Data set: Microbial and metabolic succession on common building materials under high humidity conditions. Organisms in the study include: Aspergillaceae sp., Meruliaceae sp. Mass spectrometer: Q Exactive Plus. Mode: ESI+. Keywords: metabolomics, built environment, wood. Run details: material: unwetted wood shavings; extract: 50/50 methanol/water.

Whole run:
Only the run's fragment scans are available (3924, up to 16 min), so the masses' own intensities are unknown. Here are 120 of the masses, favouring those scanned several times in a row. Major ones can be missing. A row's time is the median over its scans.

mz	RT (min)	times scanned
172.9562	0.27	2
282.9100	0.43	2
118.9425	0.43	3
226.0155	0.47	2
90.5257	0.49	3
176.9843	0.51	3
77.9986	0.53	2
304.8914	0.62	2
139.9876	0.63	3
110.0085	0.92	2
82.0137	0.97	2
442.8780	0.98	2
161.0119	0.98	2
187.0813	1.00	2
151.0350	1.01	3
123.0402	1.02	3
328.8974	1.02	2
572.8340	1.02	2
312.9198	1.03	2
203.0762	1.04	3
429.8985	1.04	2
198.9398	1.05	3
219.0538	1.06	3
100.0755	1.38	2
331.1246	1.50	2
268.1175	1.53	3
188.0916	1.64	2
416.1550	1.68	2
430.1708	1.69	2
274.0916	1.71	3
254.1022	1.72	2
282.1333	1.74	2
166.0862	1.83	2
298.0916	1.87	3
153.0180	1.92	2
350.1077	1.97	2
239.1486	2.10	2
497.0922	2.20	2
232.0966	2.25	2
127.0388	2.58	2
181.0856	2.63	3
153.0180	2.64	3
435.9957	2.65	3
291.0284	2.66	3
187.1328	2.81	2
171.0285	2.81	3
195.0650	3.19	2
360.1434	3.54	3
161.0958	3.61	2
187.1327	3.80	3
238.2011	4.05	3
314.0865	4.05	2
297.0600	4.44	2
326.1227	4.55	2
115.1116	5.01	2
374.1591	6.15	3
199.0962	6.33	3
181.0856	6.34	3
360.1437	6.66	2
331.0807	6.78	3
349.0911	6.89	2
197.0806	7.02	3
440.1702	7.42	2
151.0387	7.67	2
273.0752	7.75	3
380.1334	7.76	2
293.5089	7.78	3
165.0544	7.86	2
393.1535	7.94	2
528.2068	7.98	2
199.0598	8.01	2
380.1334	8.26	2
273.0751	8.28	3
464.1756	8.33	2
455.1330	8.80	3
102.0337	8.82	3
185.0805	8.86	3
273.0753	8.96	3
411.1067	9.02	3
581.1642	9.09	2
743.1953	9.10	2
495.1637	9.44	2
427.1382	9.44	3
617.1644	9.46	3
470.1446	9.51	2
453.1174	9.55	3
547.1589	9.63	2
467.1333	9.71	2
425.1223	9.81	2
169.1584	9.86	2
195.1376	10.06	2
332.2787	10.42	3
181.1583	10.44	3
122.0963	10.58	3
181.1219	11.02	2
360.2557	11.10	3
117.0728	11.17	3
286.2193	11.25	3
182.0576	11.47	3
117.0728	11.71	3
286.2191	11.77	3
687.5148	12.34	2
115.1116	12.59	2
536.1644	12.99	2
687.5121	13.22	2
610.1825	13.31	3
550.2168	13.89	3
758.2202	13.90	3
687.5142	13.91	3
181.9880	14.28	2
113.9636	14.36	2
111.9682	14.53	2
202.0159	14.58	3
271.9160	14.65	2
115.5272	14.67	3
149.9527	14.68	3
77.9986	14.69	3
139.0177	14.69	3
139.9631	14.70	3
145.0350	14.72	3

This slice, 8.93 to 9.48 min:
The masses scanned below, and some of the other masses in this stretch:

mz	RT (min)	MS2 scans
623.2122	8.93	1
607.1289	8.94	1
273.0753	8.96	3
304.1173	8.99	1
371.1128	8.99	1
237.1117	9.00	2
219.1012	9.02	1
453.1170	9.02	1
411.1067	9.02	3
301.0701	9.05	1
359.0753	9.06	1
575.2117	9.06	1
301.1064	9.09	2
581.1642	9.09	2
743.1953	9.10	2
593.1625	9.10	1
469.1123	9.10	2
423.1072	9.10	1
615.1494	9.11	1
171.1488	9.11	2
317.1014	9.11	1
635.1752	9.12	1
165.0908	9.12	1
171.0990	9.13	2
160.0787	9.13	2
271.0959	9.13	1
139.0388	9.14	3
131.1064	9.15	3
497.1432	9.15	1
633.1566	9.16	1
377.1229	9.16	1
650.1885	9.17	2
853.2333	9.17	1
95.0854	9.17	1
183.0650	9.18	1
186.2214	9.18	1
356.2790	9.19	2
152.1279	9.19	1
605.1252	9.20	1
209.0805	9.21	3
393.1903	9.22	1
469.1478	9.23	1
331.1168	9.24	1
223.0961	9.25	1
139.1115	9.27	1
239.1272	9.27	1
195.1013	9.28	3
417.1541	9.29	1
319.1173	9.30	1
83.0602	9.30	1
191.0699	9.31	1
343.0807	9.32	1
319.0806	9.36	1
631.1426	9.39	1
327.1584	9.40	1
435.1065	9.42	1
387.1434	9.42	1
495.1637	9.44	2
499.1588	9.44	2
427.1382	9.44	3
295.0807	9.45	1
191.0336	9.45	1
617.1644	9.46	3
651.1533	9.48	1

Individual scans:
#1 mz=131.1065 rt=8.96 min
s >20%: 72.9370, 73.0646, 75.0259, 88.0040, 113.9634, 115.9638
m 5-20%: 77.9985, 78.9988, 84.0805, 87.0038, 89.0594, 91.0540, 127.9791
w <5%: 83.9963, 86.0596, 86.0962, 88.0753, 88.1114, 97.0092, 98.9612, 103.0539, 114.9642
Tentative composition C7H15O2+. This scan alone may not settle the call. Some main peaks are unassigned, so the spectrum may be mixed.

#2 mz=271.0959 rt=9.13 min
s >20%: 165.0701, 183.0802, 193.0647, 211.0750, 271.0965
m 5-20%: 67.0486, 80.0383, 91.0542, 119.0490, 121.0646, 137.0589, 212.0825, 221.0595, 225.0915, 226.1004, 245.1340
[M+H]+ of C16H14O4; a weak lead is COc1cc(C=Cc2ccc(O)c(C=O)c2)ccc1O or something close to it. (p = 0.50). Class: Stilbenes.
Candidates for C16H14O4 [M+H]+, with the chance of each: COc1cc(C=Cc2ccc(O)c(C=O)c2)ccc1O, p=0.34; COc1cc(C=Cc2ccc(O)cc2)cc(C=O)c1O (in silico), p=0.03; not listed, p=0.63
Peak formulas, by exact mass: 271.0965: C16H15O4+ (precursor); 225.0915: C15H13O2+; 221.0595: C15H9O2+; 212.0825: C14H12O2+•; 211.0750: C14H11O2+; 193.0647: C14H9O+; 183.0802: C13H11O+; 165.0701: C13H9+; 137.0589: C8H9O2+; 121.0646: C8H9O+; 119.0490: C8H7O+; 91.0542: C7H7+

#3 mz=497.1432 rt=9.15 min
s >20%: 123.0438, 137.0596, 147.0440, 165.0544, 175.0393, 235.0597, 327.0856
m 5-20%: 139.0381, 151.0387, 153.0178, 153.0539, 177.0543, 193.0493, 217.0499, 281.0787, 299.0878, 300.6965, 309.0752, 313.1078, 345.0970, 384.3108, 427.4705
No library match. Tentative formulas, best first: C26H25O10+ 0.85. Assuming C26H25O10+: assigned product ions: 345.0970 C18H17O7+, 327.0856 C18H15O6+, 313.1078 C18H17O5+, 309.0752 C18H13O5+, 235.0597 C12H11O5+, 217.0499 C12H9O4+, 193.0493 C10H9O4+, 177.0543 C10H9O3+, 175.0393 C10H7O3+, 165.0544 C9H9O3+, 153.0539 C8H9O3+, 153.0178 C7H5O4+, 151.0387 C8H7O3+, 147.0440 C9H7O2+, 139.0381 C7H7O3+, 137.0596 C8H9O2+, 123.0438 C7H7O2+.

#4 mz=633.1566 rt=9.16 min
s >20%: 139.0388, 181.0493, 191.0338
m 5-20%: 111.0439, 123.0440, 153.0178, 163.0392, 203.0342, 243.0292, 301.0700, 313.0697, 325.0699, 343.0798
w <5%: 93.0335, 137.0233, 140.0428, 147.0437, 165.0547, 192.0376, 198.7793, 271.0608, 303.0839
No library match. Tentative formulas, best first: C28H29N2O15+ 0.20. By mass alone: 139.0388 C7H7O3+, 123.0440 C7H7O2+, 111.0439 C6H7O2+.

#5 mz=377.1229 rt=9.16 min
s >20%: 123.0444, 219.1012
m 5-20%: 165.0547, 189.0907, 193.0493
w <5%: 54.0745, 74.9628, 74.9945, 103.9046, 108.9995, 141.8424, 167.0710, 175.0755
Tentative composition C19H21O8+. (p = 0.73).
Peak formulas, by exact mass: 219.1012: C13H15O3+; 193.0493: C10H9O4+; 189.0907: C12H13O2+; 175.0755: C11H11O2+; 165.0547: C9H9O3+; 123.0444: C7H7O2+

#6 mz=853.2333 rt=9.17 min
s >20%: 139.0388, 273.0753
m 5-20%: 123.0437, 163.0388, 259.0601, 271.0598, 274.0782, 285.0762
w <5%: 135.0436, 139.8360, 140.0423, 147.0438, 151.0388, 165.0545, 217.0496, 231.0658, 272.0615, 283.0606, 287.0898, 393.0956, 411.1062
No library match. No formula scored well. By mass alone: 139.0388 C7H7O3+, 123.0437 C7H7O2+.

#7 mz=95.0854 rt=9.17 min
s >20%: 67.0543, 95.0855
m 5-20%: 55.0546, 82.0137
The ion is C7H11+. May be an in-source fragment. (p = 0.99).
Peak formulas, by exact mass: 95.0855: C7H11+ (precursor); 67.0543: C5H7+; 55.0546: C4H7+

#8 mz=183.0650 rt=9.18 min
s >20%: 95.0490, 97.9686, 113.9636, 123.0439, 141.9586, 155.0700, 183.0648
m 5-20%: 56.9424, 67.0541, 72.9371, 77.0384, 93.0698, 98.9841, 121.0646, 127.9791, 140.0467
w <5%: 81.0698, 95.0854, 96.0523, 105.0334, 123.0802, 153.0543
C9H11O4+; most likely C9H10O4 as [M+H]+. No structure assigned. (p = 0.99).
Candidates for C9H10O4 [M+H]+, with the chance of each: Syringaldehyde, COc1cc(C=O)cc(OC)c1O, p=0.38; not listed, p=0.62
Peak formulas, by exact mass: 183.0648: C9H11O4+ (precursor); 155.0700: C8H11O3+; 153.0543: C8H9O3+; 140.0467: C7H8O3+•; 123.0439: C7H7O2+; 121.0646: C8H9O+; 95.0854: C7H11+; 95.0490: C6H7O+; 93.0698: C7H9+; 77.0384: C6H5+; 67.0541: C5H7+

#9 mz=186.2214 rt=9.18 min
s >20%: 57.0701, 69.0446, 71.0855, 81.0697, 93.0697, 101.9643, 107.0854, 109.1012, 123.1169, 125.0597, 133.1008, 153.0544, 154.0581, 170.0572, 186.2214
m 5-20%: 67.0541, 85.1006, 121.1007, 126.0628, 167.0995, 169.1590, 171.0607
The ion is C12H28N+. Some main peaks are unassigned, so the spectrum may be mixed.

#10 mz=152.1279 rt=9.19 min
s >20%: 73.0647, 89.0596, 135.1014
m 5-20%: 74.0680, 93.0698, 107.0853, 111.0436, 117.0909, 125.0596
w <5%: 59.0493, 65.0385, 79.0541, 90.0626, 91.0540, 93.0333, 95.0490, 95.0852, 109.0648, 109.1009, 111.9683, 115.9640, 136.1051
[M+NH4]+ of C6H14O3; best candidate, uncertain: 2-(2-Ethoxyethoxy)ethanol, CCOCCOCCO. (p = 0.54). Class: Organooxygen compounds.
Candidates for C6H14O3 [M+NH4]+, with the chance of each: 2-(2-Ethoxyethoxy)ethanol, CCOCCOCCO, p=0.54; not listed, p=0.46
Peak formulas, by exact mass: 135.1014: C6H15O3+; 117.0909: C6H13O2+; 89.0596: C4H9O2+; 73.0647: C4H9O+; 59.0493: C3H7O+

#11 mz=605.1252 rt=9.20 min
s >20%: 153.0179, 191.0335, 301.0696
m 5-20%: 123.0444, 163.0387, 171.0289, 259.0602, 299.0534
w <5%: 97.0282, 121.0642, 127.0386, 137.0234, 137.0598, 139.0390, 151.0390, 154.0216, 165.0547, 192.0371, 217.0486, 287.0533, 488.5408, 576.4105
The ion is C31H25O13+. (p = 0.99). Class: Flavonoids.
Peak formulas, by exact mass: 301.0696: C16H13O6+; 299.0534: C16H11O6+; 259.0602: C14H11O5+; 191.0335: C10H7O4+; 171.0289: C7H7O5+; 163.0387: C9H7O3+; 153.0179: C7H5O4+; 123.0444: C7H7O2+

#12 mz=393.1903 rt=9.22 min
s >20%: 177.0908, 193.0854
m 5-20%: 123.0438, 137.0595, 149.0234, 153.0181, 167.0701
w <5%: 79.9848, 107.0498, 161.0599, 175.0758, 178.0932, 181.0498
C21H29O7+; most likely C21H28O7 as [M+H]+. No structure assigned. (p = 0.71).
Peak formulas, by exact mass: 193.0854: C11H13O3+; 177.0908: C11H13O2+; 175.0758: C11H11O2+; 167.0701: C9H11O3+; 161.0599: C10H9O2+; 153.0181: C7H5O4+; 149.0234: C8H5O3+; 137.0595: C8H9O2+; 123.0438: C7H7O2+

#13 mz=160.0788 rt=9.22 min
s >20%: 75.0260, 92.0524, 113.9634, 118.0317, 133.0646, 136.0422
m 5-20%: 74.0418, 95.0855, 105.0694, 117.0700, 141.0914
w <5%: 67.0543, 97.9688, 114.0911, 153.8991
Tentative composition C7H14NOS+. (p = 0.57).
Peak formulas, by exact mass: 118.0317: C4H8NOS+; 114.0911: C6H12NO+; 95.0855: C7H11+; 92.0524: C3H10NS+; 75.0260: C3H7S+; 67.0543: C5H7+

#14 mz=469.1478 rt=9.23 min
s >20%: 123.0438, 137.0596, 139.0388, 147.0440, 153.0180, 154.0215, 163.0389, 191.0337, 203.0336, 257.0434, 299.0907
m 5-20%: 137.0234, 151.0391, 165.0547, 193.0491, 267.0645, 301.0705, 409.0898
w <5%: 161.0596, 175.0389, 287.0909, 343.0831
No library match. Tentative formulas, best first: C25H25O9+ 0.77; C17H29N2O11S+ 0.14. Assuming C25H25O9+: assigned product ions: 409.0898 C22H17O8+, 301.0705 C16H13O6+, 299.0907 C17H15O5+, 287.0909 C16H15O5+, 267.0645 C16H11O4+, 257.0434 C14H9O5+, 203.0336 C11H7O4+, 193.0491 C10H9O4+, 191.0337 C10H7O4+, 175.0389 C10H7O3+, 165.0547 C9H9O3+, 163.0389 C9H7O3+, 153.0180 C7H5O4+, 151.0391 C8H7O3+, 147.0440 C9H7O2+, 139.0388 C7H7O3+, 137.0596 C8H9O2+, 137.0234 C7H5O3+, 123.0438 C7H7O2+.

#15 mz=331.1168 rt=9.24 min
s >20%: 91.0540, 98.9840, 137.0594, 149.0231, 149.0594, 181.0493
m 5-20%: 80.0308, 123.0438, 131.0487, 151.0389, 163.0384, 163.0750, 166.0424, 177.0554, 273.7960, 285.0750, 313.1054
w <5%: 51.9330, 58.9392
C18H19O6+; most likely C18H18O6 as [M+H]+. No structure assigned. (p = 0.93).
Peak formulas, by exact mass: 313.1054: C18H17O5+; 285.0750: C16H13O5+; 181.0493: C9H9O4+; 163.0750: C10H11O2+; 163.0384: C9H7O3+; 151.0389: C8H7O3+; 149.0594: C9H9O2+; 149.0231: C8H5O3+; 137.0594: C8H9O2+; 131.0487: C9H7O+; 123.0438: C7H7O2+; 91.0540: C7H7+

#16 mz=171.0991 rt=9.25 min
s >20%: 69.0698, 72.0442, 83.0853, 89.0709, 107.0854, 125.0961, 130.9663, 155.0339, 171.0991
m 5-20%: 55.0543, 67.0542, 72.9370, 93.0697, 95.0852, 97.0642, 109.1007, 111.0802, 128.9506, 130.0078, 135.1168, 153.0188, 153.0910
The ion is C7H16NaO3+. Another ion of the same compound would help confirm this.

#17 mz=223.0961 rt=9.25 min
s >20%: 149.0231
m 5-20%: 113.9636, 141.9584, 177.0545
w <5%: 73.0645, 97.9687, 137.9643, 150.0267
[M+H]+ of C12H14O4; best candidate, uncertain: Diethyl phthalate, CCOC(=O)c1ccccc1C(=O)OCC. (p = 0.63). Class: Benzene and substituted derivatives.
Candidates for C12H14O4 [M+H]+, with the chance of each: Diethyl phthalate, CCOC(=O)c1ccccc1C(=O)OCC, p=0.63; not listed, p=0.37
Peak formulas, by exact mass: 177.0545: C10H9O3+; 149.0231: C8H5O3+

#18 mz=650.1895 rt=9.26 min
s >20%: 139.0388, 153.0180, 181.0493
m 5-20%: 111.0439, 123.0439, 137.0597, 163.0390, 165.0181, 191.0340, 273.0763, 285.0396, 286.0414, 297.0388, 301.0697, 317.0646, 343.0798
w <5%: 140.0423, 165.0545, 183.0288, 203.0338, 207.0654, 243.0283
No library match. Tentative formulas, best first: C24H37NNaO18+ 0.18; C26H36NO18+ 0.13. By mass alone: 139.0388 C7H7O3+, 123.0439 C7H7O2+, 111.0439 C6H7O2+.

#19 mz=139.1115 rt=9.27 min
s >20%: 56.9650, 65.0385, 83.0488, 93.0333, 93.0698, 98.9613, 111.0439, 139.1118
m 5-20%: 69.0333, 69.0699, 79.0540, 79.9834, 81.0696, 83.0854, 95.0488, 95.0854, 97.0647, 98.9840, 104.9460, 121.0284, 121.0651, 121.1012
The ion is C9H15O+.

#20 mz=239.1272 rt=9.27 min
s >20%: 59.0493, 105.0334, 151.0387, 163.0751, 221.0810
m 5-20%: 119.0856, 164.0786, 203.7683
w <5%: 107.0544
C13H19O4+; most likely C13H18O4 as [M+H]+. No structure assigned. (p = 0.96).
Candidates for C13H18O4 [M+H]+, with the chance of each: 2-[2-(2-methoxyethoxy)ethoxy]-1-phenylethanone, COCCOCCOCC(=O)c1ccccc1, p=0.14; 1-(2-hydroxypropoxy)propan-2-yl benzoate, CC(O)COCC(C)OC(=O)c1ccccc1, p=0.09; not listed, p=0.77
Peak formulas, by exact mass: 163.0751: C10H11O2+; 151.0387: C8H7O3+; 119.0856: C9H11+; 105.0334: C7H5O+; 59.0493: C3H7O+

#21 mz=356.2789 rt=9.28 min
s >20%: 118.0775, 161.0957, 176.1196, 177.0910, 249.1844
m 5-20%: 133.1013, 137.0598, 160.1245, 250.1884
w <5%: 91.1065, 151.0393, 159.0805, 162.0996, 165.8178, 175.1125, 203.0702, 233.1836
[M+NH4]+ of C20H34O4; best candidate, uncertain: 1,4-bis(2-tert-butylperoxypropan-2-yl)benzene, CC(C)(C)OOC(C)(C)c1ccc(C(C)(C)OOC(C)(C)C)cc1. (p = 0.57).
Candidates for C20H34O4 [M+NH4]+, with the chance of each: 1,4-bis(2-tert-butylperoxypropan-2-yl)benzene, CC(C)(C)OOC(C)(C)c1ccc(C(C)(C)OOC(C)(C)C)cc1, p=0.57; not listed, p=0.43
Peak formulas, by exact mass: 177.0910: C11H13O2+; 176.1196: C12H16O+•; 161.0957: C11H13O+; 151.0393: C8H7O3+; 137.0598: C8H9O2+; 133.1013: C10H13+; 118.0775: C9H10+•

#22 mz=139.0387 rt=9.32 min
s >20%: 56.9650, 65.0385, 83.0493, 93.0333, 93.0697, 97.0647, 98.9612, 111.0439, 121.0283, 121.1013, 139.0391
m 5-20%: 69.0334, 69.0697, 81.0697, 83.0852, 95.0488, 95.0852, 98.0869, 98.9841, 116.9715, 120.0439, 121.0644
The ion is C7H7O3+. May be an in-source fragment. (p = 1.00).
Peak formulas, by exact mass: 139.0391: C7H7O3+ (precursor); 121.0283: C7H5O2+; 111.0439: C6H7O2+; 95.0488: C6H7O+; 93.0333: C6H5O+; 83.0493: C5H7O+; 69.0334: C4H5O+; 65.0385: C5H5+

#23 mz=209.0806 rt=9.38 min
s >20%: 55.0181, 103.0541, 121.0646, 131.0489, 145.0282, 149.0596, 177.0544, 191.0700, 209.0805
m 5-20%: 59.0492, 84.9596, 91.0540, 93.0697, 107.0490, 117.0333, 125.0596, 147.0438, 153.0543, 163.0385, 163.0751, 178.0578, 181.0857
Putatively Sinapaldehyde (C11H12O4, [M+H]+): COc1cc(C=CC=O)cc(OC)c1O. Class: Benzenoids / Phenols.
Peak formulas, by exact mass: 209.0805: C11H13O4+ (precursor); 191.0700: C11H11O3+; 177.0544: C10H9O3+ feruloyl acylium; 153.0543: C8H9O3+ (piece *c1cc(OC)c(O)c(OC)c1); 149.0596: C9H9O2+; 147.0438: C9H7O2+ coumaroyl acylium; 145.0282: C9H5O2+; 131.0489: C9H7O+; 121.0646: C8H9O+; 117.0333: C8H5O+; 107.0490: C7H7O+; 103.0541: C8H7+; 93.0697: C7H9+; 91.0540: C7H7+ benzyl/tropylium; 55.0181: C3H3O+

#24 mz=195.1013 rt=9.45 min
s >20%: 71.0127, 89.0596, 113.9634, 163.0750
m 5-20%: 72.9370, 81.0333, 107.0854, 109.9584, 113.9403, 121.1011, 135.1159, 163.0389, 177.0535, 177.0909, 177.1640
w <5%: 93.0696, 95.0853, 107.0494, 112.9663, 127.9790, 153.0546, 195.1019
Tentative composition C11H15O3+. Some main peaks are unassigned, so the spectrum may be mixed.

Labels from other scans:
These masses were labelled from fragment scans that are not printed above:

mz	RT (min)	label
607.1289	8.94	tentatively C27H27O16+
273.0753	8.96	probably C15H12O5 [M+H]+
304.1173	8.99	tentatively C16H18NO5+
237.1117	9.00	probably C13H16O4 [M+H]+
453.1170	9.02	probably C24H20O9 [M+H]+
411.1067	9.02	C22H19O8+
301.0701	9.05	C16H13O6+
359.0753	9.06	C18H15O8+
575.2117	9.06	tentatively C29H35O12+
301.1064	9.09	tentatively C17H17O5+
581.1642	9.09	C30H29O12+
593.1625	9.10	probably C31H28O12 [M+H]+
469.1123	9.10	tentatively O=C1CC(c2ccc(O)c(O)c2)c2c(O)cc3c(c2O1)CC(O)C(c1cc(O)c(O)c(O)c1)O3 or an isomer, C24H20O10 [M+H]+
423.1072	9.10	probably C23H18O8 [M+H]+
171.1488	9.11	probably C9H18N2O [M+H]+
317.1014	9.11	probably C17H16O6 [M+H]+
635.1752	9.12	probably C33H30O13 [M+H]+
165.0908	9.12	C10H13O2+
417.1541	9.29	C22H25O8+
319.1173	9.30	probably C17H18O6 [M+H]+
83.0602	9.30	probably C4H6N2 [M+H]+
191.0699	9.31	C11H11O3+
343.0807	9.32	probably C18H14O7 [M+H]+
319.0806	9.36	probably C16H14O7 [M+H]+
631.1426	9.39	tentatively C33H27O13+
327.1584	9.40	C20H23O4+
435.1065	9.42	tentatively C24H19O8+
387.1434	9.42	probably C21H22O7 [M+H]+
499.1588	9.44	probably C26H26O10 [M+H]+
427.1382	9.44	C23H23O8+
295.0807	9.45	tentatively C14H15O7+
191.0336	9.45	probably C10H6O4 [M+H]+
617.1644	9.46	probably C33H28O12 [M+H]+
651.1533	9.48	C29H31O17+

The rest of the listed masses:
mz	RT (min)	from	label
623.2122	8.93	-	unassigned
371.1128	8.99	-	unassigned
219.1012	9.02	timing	probably [M+H-H2O]+ of the molecule that gives 237.1117 (C13H16O4)
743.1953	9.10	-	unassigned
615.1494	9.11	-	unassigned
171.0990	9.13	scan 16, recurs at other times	probably C7H16NaO3+ (perhaps background, or a peak's tail)
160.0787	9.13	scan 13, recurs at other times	tentatively C7H14NOS+ (perhaps background, or a peak's tail)
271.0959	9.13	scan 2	tentatively COc1cc(C=Cc2ccc(O)c(C=O)c2)ccc1O or an isomer, C16H14O4 [M+H]+
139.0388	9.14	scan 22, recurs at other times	C7H7O3+ (perhaps background, or a peak's tail)
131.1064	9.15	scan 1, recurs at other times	tentatively C7H15O2+ (the spectrum may be mixed) (perhaps background, or a peak's tail)
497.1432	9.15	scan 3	unassigned
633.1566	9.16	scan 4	unassigned
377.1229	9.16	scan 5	tentatively C19H21O8+
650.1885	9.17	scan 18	unassigned
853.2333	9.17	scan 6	unassigned
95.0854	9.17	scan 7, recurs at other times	C7H11+ (perhaps background, or a peak's tail)
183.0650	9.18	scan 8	probably C9H10O4 [M+H]+
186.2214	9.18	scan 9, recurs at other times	probably C12H28N+ (the spectrum may be mixed) (perhaps background, or a peak's tail)
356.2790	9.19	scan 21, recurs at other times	tentatively 1,4-bis(2-tert-butylperoxypropan-2-yl)benzene, C20H34O4 [M+NH4]+, usually a lab contaminant (perhaps background, or a peak's tail)
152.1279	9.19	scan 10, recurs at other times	tentatively 2-(2-Ethoxyethoxy)ethanol, C6H14O3 [M+NH4]+, usually a lab contaminant (perhaps background, or a peak's tail)
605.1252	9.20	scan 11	C31H25O13+
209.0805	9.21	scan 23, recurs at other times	putatively Sinapaldehyde, C11H12O4 [M+H]+ (perhaps background, or a peak's tail)
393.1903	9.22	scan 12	probably C21H28O7 [M+H]+
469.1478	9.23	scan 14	unassigned
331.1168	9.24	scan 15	probably C18H18O6 [M+H]+
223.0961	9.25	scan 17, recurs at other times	tentatively Diethyl phthalate, C12H14O4 [M+H]+, usually a lab contaminant (perhaps background, or a peak's tail)
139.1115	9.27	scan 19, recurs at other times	probably C9H15O+ (perhaps background, or a peak's tail)
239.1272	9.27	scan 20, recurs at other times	probably C13H18O4 [M+H]+ (perhaps background, or a peak's tail)
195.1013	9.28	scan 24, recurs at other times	tentatively C11H15O3+ (the spectrum may be mixed) (perhaps background, or a peak's tail)
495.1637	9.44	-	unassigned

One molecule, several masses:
- At 9.00 min, 2 masses probably come from one molecule, C13H16O4: 237.1117 [M+H]+ and 219.1012 [M+H-H2O]+.